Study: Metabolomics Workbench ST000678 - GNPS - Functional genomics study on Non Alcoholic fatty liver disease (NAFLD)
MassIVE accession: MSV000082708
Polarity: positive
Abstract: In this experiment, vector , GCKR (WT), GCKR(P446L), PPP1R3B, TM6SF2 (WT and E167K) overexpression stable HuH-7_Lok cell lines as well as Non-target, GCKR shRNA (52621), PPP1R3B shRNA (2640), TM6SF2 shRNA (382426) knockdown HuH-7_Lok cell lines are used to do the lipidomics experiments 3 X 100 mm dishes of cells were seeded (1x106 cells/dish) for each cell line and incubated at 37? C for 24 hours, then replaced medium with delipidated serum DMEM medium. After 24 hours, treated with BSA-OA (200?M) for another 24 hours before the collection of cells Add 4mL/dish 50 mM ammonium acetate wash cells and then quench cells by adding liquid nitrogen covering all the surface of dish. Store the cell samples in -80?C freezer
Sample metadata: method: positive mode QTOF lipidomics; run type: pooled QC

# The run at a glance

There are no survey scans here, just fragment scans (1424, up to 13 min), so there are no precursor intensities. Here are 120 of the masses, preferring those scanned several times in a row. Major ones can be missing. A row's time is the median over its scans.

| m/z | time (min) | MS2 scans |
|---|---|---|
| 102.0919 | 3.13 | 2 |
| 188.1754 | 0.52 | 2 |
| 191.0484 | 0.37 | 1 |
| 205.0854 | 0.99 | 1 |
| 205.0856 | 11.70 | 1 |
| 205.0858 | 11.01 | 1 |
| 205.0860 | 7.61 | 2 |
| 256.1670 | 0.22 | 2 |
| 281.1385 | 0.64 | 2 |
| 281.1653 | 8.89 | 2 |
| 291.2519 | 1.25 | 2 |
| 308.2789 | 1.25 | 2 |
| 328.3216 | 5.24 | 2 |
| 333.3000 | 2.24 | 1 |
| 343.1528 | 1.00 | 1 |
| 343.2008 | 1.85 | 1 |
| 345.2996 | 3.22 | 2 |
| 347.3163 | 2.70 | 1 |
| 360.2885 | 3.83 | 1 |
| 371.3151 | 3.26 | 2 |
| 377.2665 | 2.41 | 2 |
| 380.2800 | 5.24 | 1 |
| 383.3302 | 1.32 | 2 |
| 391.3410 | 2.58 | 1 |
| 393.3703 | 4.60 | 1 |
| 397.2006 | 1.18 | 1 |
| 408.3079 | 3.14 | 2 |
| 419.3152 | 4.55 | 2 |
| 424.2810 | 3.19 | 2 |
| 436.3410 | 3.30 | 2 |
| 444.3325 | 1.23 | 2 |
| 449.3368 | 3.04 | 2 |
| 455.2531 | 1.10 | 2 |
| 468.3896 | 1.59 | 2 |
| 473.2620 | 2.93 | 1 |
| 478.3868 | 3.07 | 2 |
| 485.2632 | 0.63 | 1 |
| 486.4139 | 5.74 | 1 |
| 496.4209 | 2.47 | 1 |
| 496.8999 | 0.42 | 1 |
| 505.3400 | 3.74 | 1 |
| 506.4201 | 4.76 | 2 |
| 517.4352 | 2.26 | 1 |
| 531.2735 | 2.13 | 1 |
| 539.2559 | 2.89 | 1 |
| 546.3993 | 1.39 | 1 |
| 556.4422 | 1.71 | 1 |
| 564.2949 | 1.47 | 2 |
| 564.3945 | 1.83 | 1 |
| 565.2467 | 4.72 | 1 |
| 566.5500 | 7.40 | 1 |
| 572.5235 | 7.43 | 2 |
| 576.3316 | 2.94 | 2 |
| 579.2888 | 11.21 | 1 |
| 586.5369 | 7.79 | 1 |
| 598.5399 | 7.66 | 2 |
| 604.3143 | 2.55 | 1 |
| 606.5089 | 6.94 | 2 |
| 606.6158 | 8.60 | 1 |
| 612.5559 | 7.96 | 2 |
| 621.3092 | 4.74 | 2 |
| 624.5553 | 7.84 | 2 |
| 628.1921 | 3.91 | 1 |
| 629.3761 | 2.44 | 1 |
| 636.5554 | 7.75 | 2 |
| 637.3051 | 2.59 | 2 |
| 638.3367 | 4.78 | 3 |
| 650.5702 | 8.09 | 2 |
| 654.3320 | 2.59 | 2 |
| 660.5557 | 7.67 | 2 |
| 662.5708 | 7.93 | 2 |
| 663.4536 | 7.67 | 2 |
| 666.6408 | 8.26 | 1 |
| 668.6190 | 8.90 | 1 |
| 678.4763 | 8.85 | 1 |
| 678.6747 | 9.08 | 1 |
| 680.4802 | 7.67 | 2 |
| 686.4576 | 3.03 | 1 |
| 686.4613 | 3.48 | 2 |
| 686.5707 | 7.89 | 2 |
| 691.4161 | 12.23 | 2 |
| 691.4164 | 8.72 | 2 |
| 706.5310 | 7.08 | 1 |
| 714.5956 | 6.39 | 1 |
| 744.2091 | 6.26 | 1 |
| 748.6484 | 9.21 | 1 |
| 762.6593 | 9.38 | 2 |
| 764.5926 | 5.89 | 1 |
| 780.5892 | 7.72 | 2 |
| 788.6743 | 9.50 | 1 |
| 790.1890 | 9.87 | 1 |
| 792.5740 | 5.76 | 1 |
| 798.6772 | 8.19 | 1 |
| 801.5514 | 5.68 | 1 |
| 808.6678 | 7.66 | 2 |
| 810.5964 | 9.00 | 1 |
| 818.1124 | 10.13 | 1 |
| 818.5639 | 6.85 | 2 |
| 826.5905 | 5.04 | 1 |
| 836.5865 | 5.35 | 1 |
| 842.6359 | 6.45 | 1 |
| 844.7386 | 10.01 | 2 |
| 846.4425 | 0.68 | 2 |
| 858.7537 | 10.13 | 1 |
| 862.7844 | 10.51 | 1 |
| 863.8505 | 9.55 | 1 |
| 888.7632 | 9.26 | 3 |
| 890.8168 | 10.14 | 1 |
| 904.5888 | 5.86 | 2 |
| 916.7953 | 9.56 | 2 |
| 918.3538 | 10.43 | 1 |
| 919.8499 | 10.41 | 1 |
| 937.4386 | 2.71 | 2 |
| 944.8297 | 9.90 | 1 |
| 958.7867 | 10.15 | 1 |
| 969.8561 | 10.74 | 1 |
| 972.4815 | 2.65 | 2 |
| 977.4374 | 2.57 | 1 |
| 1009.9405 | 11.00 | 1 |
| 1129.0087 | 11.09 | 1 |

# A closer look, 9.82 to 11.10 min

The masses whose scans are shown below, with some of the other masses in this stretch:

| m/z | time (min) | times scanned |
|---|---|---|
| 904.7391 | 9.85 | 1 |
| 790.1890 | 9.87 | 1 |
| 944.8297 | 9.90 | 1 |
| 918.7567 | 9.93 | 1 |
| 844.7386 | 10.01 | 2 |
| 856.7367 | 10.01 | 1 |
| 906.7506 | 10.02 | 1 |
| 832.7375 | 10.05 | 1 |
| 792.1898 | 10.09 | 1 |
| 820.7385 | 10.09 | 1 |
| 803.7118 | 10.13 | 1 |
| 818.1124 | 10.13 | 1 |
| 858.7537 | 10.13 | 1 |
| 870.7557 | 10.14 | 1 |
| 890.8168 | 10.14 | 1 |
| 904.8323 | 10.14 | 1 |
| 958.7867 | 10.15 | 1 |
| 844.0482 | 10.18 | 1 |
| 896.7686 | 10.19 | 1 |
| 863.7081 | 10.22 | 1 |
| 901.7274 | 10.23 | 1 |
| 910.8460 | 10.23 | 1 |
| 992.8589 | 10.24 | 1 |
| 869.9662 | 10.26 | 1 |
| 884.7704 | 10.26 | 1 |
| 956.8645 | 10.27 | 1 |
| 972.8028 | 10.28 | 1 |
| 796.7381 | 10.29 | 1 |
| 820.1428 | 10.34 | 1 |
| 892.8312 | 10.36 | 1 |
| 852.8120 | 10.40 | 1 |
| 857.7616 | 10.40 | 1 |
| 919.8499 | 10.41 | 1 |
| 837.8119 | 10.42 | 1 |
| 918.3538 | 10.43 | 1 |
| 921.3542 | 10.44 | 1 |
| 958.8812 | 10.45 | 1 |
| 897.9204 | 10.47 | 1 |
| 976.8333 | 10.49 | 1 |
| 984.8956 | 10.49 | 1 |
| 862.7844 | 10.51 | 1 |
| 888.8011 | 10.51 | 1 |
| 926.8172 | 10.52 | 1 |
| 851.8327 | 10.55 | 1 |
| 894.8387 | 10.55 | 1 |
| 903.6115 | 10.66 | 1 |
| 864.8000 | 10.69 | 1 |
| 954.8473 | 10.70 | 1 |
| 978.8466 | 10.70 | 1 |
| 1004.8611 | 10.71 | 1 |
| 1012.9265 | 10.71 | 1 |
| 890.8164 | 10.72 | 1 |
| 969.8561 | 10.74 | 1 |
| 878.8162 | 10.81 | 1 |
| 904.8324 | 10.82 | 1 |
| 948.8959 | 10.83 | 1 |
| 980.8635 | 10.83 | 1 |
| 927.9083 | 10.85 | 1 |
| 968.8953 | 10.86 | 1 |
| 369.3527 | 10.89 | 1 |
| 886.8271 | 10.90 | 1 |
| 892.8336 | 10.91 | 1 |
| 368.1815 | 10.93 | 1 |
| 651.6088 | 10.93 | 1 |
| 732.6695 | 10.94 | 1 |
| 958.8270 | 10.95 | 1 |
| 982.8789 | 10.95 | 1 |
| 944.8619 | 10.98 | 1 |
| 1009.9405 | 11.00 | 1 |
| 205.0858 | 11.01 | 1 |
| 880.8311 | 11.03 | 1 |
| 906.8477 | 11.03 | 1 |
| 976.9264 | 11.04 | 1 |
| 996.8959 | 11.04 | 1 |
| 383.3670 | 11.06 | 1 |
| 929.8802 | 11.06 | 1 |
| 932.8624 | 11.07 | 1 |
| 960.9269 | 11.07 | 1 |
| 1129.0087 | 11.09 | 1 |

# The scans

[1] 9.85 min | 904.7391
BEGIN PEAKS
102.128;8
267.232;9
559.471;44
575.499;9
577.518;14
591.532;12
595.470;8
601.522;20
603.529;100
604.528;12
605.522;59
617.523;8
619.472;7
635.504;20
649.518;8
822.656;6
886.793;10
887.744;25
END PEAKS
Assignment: Tentative composition C58H98NO6+.

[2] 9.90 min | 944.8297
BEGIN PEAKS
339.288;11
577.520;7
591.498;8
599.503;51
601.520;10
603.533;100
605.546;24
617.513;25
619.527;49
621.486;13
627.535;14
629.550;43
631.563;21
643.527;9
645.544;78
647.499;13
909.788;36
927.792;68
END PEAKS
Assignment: Likely formula C59H106O7 ([M+NH4]+, ion C59H110NO7+). Class: Glycerolipids.
Assigned peaks:
  339.288 C21H39O3+
  577.520 C37H69O4+
  591.498 C37H67O5+
  599.503 C39H67O4+
  601.520 C39H69O4+
  603.533 C39H71O4+
  605.546 C39H73O4+
  617.513 C39H69O5+
  619.527 C39H71O5+
  627.535 C41H71O4+
  629.550 C41H73O4+
  631.563 C41H75O4+
  643.527 C41H71O5+
  645.544 C41H73O5+
  909.788 C59H105O6+ (H2O + NH3 lost)

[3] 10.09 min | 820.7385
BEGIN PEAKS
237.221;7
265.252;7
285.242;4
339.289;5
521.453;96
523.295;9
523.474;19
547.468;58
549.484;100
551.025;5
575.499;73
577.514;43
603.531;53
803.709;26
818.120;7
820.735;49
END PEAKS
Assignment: [M+NH4]+ of TG 48:2, C51H94O6 (rule-based lipid annotation).
Assigned peaks:
  237.221 C16H29O+
  265.252 C18H33O+
  285.242 C17H33O3+
  339.289 C21H39O3+
  523.474 C33H63O4+
  549.484 C35H65O4+
  603.531 C39H71O4+
  803.709 C51H95O6+ (NH3 lost)
  820.735 precursor

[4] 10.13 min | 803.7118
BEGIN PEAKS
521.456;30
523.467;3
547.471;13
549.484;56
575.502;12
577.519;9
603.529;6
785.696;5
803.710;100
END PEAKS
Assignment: Appears at about the same time as scan 3, and together they fit one molecule, C51H94O6, as [M+NH4]+ there and [M+H]+ here. The ion is then C51H95O6+.
Assigned peaks:
  521.456 C33H61O4+
  547.471 C35H63O4+
  575.502 C37H67O4+
  577.519 C37H69O4+
  803.710 precursor

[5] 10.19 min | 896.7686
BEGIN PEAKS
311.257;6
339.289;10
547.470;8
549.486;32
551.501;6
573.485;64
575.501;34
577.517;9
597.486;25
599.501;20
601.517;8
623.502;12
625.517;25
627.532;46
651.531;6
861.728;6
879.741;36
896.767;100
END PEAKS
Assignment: Level 3: TG 54:6 | C57H98O6 | [M+NH4]+.
Assigned peaks:
  311.257 C19H35O3+
  339.289 C21H39O3+
  547.470 C35H63O4+
  549.486 C35H65O4+
  551.501 C35H67O4+
  573.485 C37H65O4+
  575.501 C37H67O4+
  577.517 C37H69O4+
  597.486 C39H65O4+
  599.501 C39H67O4+
  601.517 C39H69O4+
  623.502 C41H67O4+
  625.517 C41H69O4+
  627.532 C41H71O4+
  651.531 C43H71O4+
  861.728 C57H97O5+ (H2O + NH3 lost)
  879.741 C57H99O6+ (NH3 lost)
  896.767 precursor

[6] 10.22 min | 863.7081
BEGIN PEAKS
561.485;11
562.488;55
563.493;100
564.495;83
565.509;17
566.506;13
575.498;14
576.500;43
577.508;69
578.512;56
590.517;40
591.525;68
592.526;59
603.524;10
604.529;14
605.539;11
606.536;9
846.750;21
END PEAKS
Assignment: Tentative composition C54H96NaO6+. Another ion of the same compound would help confirm this.

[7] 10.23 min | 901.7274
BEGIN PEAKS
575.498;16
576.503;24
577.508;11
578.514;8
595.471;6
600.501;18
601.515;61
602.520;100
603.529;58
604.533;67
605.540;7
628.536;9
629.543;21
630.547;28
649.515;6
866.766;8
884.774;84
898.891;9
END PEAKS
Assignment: Appears at about the same time as scan 5, and the two masses fit one molecule, C57H98O6, as [M+NH4]+ there and [M+Na]+ here. The ion is then C57H98NaO6+.

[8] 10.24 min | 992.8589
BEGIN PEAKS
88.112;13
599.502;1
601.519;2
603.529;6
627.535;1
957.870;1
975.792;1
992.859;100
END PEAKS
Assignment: Tentative composition C64H114NO6+. This scan alone may not settle the call.
Assigned peaks:
  599.502 C39H67O4+
  601.519 C39H69O4+
  627.535 C41H71O4+
  992.859 precursor

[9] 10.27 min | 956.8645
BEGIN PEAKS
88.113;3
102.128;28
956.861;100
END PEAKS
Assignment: Tentative composition C61H114NO6+. This scan alone may not settle the call.

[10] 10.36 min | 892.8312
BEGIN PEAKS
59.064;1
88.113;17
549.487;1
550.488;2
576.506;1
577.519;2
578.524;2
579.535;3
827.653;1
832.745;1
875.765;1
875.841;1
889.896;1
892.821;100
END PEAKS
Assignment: Tentative composition C56H110NO6+. This scan alone may not settle the call.

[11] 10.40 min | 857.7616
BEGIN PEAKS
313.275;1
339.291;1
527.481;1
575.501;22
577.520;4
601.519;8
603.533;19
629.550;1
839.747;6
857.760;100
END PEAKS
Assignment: Tentative composition C55H101O6+.
Assigned peaks:
  313.275 C19H37O3+
  527.481 C36H63O2+
  575.501 C37H67O4+
  577.520 C37H69O4+
  601.519 C39H69O4+
  603.533 C39H71O4+
  629.550 C41H73O4+
  839.747 C55H99O5+ (H2O lost)
  857.760 precursor

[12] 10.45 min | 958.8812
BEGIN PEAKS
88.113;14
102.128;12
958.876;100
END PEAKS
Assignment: Tentative composition C61H116NO6+. This scan alone may not settle the call.

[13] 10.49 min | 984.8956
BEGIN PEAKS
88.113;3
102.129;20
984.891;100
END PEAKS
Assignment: Tentative composition C63H118NO6+. This scan alone may not settle the call.

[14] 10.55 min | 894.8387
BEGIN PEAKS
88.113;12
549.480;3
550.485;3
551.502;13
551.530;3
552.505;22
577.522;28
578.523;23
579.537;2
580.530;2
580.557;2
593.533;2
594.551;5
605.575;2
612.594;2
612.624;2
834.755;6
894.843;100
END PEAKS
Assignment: Tentative composition C56H110NO6+. What was isolated is the M+2 isotope of that ion.

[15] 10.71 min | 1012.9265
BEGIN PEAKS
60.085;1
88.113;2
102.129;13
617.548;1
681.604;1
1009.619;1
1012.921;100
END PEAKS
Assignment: Tentative composition C65H122NO6+. Class: Glycerolipids. This scan alone may not settle the call.
Assigned peaks:
  617.548 C40H73O4+
  1012.921 precursor

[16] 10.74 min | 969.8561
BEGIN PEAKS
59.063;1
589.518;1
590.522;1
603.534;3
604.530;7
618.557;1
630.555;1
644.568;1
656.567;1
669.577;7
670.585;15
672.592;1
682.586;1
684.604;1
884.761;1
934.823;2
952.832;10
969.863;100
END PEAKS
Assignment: Tentative composition C61H113N2O6+. Another ion of the same compound would help confirm this.
Assigned peaks:
  589.518 C38H69O4+
  603.534 C39H71O4+
  604.530 C38H70NO4+
  934.823 C61H108NO5+ (H2O + NH3 lost)
  952.832 C61H110NO6+ (NH3 lost)
  969.863 precursor

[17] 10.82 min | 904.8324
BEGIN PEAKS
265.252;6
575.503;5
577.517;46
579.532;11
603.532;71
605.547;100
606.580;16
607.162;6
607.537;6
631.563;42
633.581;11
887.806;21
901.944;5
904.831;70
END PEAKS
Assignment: [M+NH4]+ of TG 54:2, C57H106O6 (rule-based lipid annotation).
Assigned peaks:
  265.252 C18H33O+
  575.503 C37H67O4+
  577.517 C37H69O4+
  579.532 C37H71O4+
  603.532 C39H71O4+
  605.547 C39H73O4+
  606.580 C39H76NO3+
  631.563 C41H75O4+
  633.581 C41H77O4+
  887.806 C57H107O6+ (NH3 lost)
  904.831 precursor

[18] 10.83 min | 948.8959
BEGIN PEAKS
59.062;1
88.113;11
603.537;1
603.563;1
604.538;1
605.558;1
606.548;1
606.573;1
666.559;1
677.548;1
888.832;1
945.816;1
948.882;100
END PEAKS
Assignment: Tentative composition C60H118NO6+. This scan alone may not settle the call.
Assigned peaks:
  606.548 C38H72NO4+
  888.832 C57H110NO5+ (C3H8O lost)

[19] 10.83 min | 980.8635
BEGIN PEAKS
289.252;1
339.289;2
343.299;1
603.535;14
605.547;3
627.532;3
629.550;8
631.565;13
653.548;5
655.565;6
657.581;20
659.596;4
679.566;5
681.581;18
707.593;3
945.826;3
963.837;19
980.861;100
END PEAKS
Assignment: Level 3: TG 60:6 | C63H110O6 | [M+NH4]+. Sum composition; the individual chains are not resolved.
Assigned peaks:
  289.252 C20H33O+
  339.289 C21H39O3+
  343.299 C24H39O+
  603.535 C39H71O4+
  605.547 C39H73O4+
  627.532 C41H71O4+
  629.550 C41H73O4+
  631.565 C41H75O4+
  653.548 C43H73O4+
  655.565 C43H75O4+
  657.581 C43H77O4+
  659.596 C43H79O4+
  679.566 C45H75O4+
  681.581 C45H77O4+
  707.593 C47H79O4+
  945.826 C63H109O5+ (H2O + NH3 lost)
  963.837 C63H111O6+ (NH3 lost)
  980.861 precursor

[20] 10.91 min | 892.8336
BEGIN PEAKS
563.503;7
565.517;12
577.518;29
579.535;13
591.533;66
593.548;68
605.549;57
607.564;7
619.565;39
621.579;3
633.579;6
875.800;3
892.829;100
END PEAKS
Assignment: triacylglycerol; TG 53:1; C56H106O6; [M+NH4]+. Only the total of carbons and double bonds is known.
Assigned peaks:
  563.503 C36H67O4+
  565.517 C36H69O4+
  577.518 C37H69O4+
  579.535 C37H71O4+
  591.533 C38H71O4+
  593.548 C38H73O4+
  605.549 C39H73O4+
  607.564 C39H75O4+
  619.565 C40H75O4+
  621.579 C40H77O4+
  633.579 C41H77O4+
  892.829 precursor

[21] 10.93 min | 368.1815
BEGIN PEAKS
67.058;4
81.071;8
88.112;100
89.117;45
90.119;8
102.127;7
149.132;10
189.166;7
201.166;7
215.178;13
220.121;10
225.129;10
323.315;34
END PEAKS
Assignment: Fragments with one fitting formula: 149.132 C11H17+, 102.127 C6H16N+, 88.112 C5H14N+.

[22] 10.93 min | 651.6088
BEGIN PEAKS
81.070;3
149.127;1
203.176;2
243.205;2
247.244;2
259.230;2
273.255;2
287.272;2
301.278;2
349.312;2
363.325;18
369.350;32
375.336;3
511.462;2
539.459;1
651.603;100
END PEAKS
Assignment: Likely the lipid CE 18:1 (C45H78O2, [M+H]+). This scan alone may not settle the call.
Assigned peaks:
  81.070 C6H9+
  287.272 C21H35+
  363.325 C24H43O2+
  369.350 C27H45+
  651.603 precursor

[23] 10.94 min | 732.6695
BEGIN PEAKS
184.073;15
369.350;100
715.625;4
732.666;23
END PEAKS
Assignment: A weak lead: CE 23:4, C50H82O2, [M+NH4]+.
Assigned peaks:
  369.350 C27H45+
  732.666 precursor

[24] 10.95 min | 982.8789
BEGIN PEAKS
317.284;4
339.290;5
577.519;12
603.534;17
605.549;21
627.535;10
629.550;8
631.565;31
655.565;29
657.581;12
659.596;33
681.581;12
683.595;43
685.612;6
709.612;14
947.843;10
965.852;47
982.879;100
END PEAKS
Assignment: Level 3: TG 60:5 | C63H112O6 | [M+NH4]+.
Assigned peaks:
  317.284 C22H37O+
  339.290 C21H39O3+
  577.519 C37H69O4+
  603.534 C39H71O4+
  605.549 C39H73O4+
  627.535 C41H71O4+
  629.550 C41H73O4+
  631.565 C41H75O4+
  655.565 C43H75O4+
  657.581 C43H77O4+
  659.596 C43H79O4+
  681.581 C45H77O4+
  683.595 C45H79O4+
  685.612 C45H81O4+
  709.612 C47H81O4+
  947.843 C63H111O5+ (H2O + NH3 lost)
  965.852 C63H113O6+ (NH3 lost)
  982.879 precursor

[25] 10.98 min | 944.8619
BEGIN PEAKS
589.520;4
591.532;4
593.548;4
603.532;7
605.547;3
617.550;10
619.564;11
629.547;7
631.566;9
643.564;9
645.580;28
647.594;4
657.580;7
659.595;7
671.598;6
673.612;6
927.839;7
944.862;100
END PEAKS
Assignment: Lipid: TG 57:3 (C60H110O6, [M+NH4]+).
Assigned peaks:
  589.520 C38H69O4+
  591.532 C38H71O4+
  593.548 C38H73O4+
  603.532 C39H71O4+
  605.547 C39H73O4+
  617.550 C40H73O4+
  619.564 C40H75O4+
  629.547 C41H73O4+
  631.566 C41H75O4+
  643.564 C42H75O4+
  645.580 C42H77O4+
  647.594 C42H79O4+
  657.580 C43H77O4+
  659.595 C43H79O4+
  671.598 C44H79O4+
  673.612 C44H81O4+
  927.839 C60H111O6+ (NH3 lost)
  944.862 precursor

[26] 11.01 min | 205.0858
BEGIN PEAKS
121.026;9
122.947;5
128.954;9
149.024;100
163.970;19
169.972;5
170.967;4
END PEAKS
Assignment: Likely Monobutyl phthalate, CCCCOC(=O)c1ccccc1C(=O)O or a close isomer (C12H14O4, [M+H-H2O]+). Class: Benzene and substituted derivatives.
Chance of each structure for C12H14O4 [M+H-H2O]+:
  Monobutyl phthalate, CCCCOC(=O)c1ccccc1C(=O)O, p=0.39
  not listed, p=0.61
Assigned peaks:
  149.024 C8H5O3+ (C4H8 lost)

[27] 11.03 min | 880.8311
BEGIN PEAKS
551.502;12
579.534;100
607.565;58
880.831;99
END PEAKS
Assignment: Lipid: TG 52:0 (C55H106O6, [M+NH4]+).
Assigned peaks:
  551.502 C35H67O4+
  579.534 C37H71O4+
  607.565 C39H75O4+
  880.831 precursor

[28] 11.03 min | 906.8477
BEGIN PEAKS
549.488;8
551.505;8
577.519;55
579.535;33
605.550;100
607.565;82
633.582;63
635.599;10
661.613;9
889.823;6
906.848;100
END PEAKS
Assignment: Lipid: TG 54:1 (C57H108O6, [M+NH4]+).
Assigned peaks:
  549.488 C35H65O4+
  551.505 C35H67O4+
  577.519 C37H69O4+
  579.535 C37H71O4+
  605.550 C39H73O4+
  607.565 C39H75O4+
  633.582 C41H77O4+
  635.599 C41H79O4+
  661.613 C43H81O4+
  889.823 C57H109O6+ (NH3 lost)
  906.848 precursor

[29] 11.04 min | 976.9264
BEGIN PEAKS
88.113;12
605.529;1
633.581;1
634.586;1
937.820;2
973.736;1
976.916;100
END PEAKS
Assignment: Tentative composition C62H122NO6+.

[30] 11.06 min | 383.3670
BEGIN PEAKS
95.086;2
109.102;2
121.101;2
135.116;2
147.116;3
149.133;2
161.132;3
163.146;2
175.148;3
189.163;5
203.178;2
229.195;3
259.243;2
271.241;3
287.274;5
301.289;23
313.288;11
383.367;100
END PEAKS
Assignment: Composition C28H47+; not identified further. Class: Steroids and steroid derivatives.
Assigned peaks:
  95.086 C7H11+
  109.102 C8H13+
  121.101 C9H13+
  135.116 C10H15+
  147.116 C11H15+
  149.133 C11H17+
  161.132 C12H17+
  175.148 C13H19+
  189.163 C14H21+ (C14H26 lost)
  203.178 C15H23+ (C13H24 lost)
  229.195 C17H25+ (C11H22 lost)
  259.243 C19H31+ (C9H16 lost)
  271.241 C20H31+ (C8H16 lost)
  287.274 C21H35+ (C7H12 lost)
  301.289 C22H37+ (C6H10 lost)
  313.288 C23H37+ (C5H10 lost)
  383.367 precursor

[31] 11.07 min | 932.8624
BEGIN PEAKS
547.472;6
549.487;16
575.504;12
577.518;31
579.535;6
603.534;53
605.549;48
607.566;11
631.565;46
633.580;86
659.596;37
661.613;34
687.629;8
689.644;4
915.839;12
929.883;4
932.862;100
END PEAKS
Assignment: triacylglycerol; TG 56:2; C59H110O6; [M+NH4]+.
Assigned peaks:
  547.472 C35H63O4+
  549.487 C35H65O4+
  575.504 C37H67O4+
  577.518 C37H69O4+
  579.535 C37H71O4+
  603.534 C39H71O4+
  605.549 C39H73O4+
  607.566 C39H75O4+
  631.565 C41H75O4+
  633.580 C41H77O4+
  659.596 C43H79O4+
  661.613 C43H81O4+
  687.629 C45H83O4+
  689.644 C45H85O4+
  915.839 C59H111O6+ (NH3 lost)
  932.862 precursor

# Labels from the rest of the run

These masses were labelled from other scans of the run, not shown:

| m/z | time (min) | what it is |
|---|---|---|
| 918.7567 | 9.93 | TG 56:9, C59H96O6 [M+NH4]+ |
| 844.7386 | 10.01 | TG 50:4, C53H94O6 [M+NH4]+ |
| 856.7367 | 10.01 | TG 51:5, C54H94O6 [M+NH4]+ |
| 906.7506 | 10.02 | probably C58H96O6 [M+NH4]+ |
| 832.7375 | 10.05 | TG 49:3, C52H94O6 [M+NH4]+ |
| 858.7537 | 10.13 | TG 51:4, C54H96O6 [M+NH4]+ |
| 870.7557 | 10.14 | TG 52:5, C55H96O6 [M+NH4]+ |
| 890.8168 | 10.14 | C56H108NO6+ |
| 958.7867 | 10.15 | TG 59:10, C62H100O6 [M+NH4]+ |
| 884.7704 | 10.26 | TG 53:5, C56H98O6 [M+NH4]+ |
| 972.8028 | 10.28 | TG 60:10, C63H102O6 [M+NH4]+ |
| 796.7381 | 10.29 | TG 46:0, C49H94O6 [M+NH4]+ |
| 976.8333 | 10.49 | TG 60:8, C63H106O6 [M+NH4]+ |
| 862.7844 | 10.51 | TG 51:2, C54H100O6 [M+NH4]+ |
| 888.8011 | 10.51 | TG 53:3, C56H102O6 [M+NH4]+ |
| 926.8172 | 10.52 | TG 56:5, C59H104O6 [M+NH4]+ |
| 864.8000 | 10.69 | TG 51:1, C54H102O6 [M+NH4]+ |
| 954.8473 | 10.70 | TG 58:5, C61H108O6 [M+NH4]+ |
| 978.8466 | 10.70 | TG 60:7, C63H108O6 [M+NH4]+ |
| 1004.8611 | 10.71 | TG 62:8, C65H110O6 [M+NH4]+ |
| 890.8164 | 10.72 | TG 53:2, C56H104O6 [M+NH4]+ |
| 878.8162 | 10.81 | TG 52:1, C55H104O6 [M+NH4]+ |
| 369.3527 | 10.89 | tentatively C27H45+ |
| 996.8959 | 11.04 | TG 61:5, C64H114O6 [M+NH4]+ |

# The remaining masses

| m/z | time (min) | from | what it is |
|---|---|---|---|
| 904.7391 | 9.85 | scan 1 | tentatively C58H98NO6+ |
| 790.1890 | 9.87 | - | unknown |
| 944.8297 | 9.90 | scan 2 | probably C59H106O7 [M+NH4]+ |
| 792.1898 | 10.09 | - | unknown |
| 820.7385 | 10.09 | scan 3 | TG 48:2, C51H94O6 [M+NH4]+ |
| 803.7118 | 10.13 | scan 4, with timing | probably [M+H]+ of the molecule that gives 820.7385 (TG 48:2) |
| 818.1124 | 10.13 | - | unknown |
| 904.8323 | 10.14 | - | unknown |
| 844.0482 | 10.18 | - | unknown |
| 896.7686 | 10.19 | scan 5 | TG 54:6, C57H98O6 [M+NH4]+ |
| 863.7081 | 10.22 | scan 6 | tentatively C54H96NaO6+ |
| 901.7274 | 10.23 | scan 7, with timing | probably [M+Na]+ of the molecule that gives 896.7686 (TG 54:6) |
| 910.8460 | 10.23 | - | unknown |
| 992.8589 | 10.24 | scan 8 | tentatively C64H114NO6+ |
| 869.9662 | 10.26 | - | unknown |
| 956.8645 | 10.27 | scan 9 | tentatively C61H114NO6+ |
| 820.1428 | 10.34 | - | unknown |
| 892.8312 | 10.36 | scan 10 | tentatively C56H110NO6+ |
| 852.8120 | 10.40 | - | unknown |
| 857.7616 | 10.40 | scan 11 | tentatively C55H101O6+ |
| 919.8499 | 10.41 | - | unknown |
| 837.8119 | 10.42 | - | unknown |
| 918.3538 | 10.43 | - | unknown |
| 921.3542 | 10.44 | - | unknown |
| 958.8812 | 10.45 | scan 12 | tentatively C61H116NO6+ |
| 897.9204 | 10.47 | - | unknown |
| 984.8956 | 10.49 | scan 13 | tentatively C63H118NO6+ |
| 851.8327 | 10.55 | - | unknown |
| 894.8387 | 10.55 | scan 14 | perhaps an isotope peak of C56H110NO6+ |
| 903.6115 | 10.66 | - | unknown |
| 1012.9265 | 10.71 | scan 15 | tentatively C65H122NO6+ |
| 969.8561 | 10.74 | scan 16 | tentatively C61H113N2O6+ |
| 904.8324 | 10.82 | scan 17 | TG 54:2, C57H106O6 [M+NH4]+ |
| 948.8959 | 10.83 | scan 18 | tentatively C60H118NO6+ |
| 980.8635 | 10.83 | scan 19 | TG 60:6, C63H110O6 [M+NH4]+ |
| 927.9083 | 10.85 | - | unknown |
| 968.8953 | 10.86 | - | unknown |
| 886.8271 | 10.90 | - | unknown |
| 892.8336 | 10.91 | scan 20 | TG 53:1, C56H106O6 [M+NH4]+ |
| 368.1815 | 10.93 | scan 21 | unknown |
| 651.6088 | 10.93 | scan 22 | likely CE 18:1, C45H78O2 [M+H]+ |
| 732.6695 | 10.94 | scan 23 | tentatively CE 23:4, C50H82O2 [M+NH4]+ |
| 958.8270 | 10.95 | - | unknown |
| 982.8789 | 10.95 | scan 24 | TG 60:5, C63H112O6 [M+NH4]+ |
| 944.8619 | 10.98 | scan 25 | TG 57:3, C60H110O6 [M+NH4]+ |
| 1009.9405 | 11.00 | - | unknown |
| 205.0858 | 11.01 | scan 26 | likely Monobutyl phthalate or an isomer, C12H14O4 [M+H-H2O]+, usually a lab contaminant |
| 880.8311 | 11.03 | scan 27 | TG 52:0, C55H106O6 [M+NH4]+ |
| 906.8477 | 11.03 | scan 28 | TG 54:1, C57H108O6 [M+NH4]+ |
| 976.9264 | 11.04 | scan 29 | tentatively C62H122NO6+ |
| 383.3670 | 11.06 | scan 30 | C28H47+ |
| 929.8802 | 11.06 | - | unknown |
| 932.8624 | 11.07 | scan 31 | TG 56:2, C59H110O6 [M+NH4]+ |
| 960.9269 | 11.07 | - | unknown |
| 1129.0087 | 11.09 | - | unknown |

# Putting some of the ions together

- At 10.09 min, 2 masses probably come from one molecule, TG 48:2 (C51H94O6): 820.7385 [M+NH4]+ and 803.7118 [M+H]+.
- At 10.19 min, 2 masses probably come from one molecule, TG 54:6 (C57H98O6): 896.7686 [M+NH4]+ and 901.7274 [M+Na]+.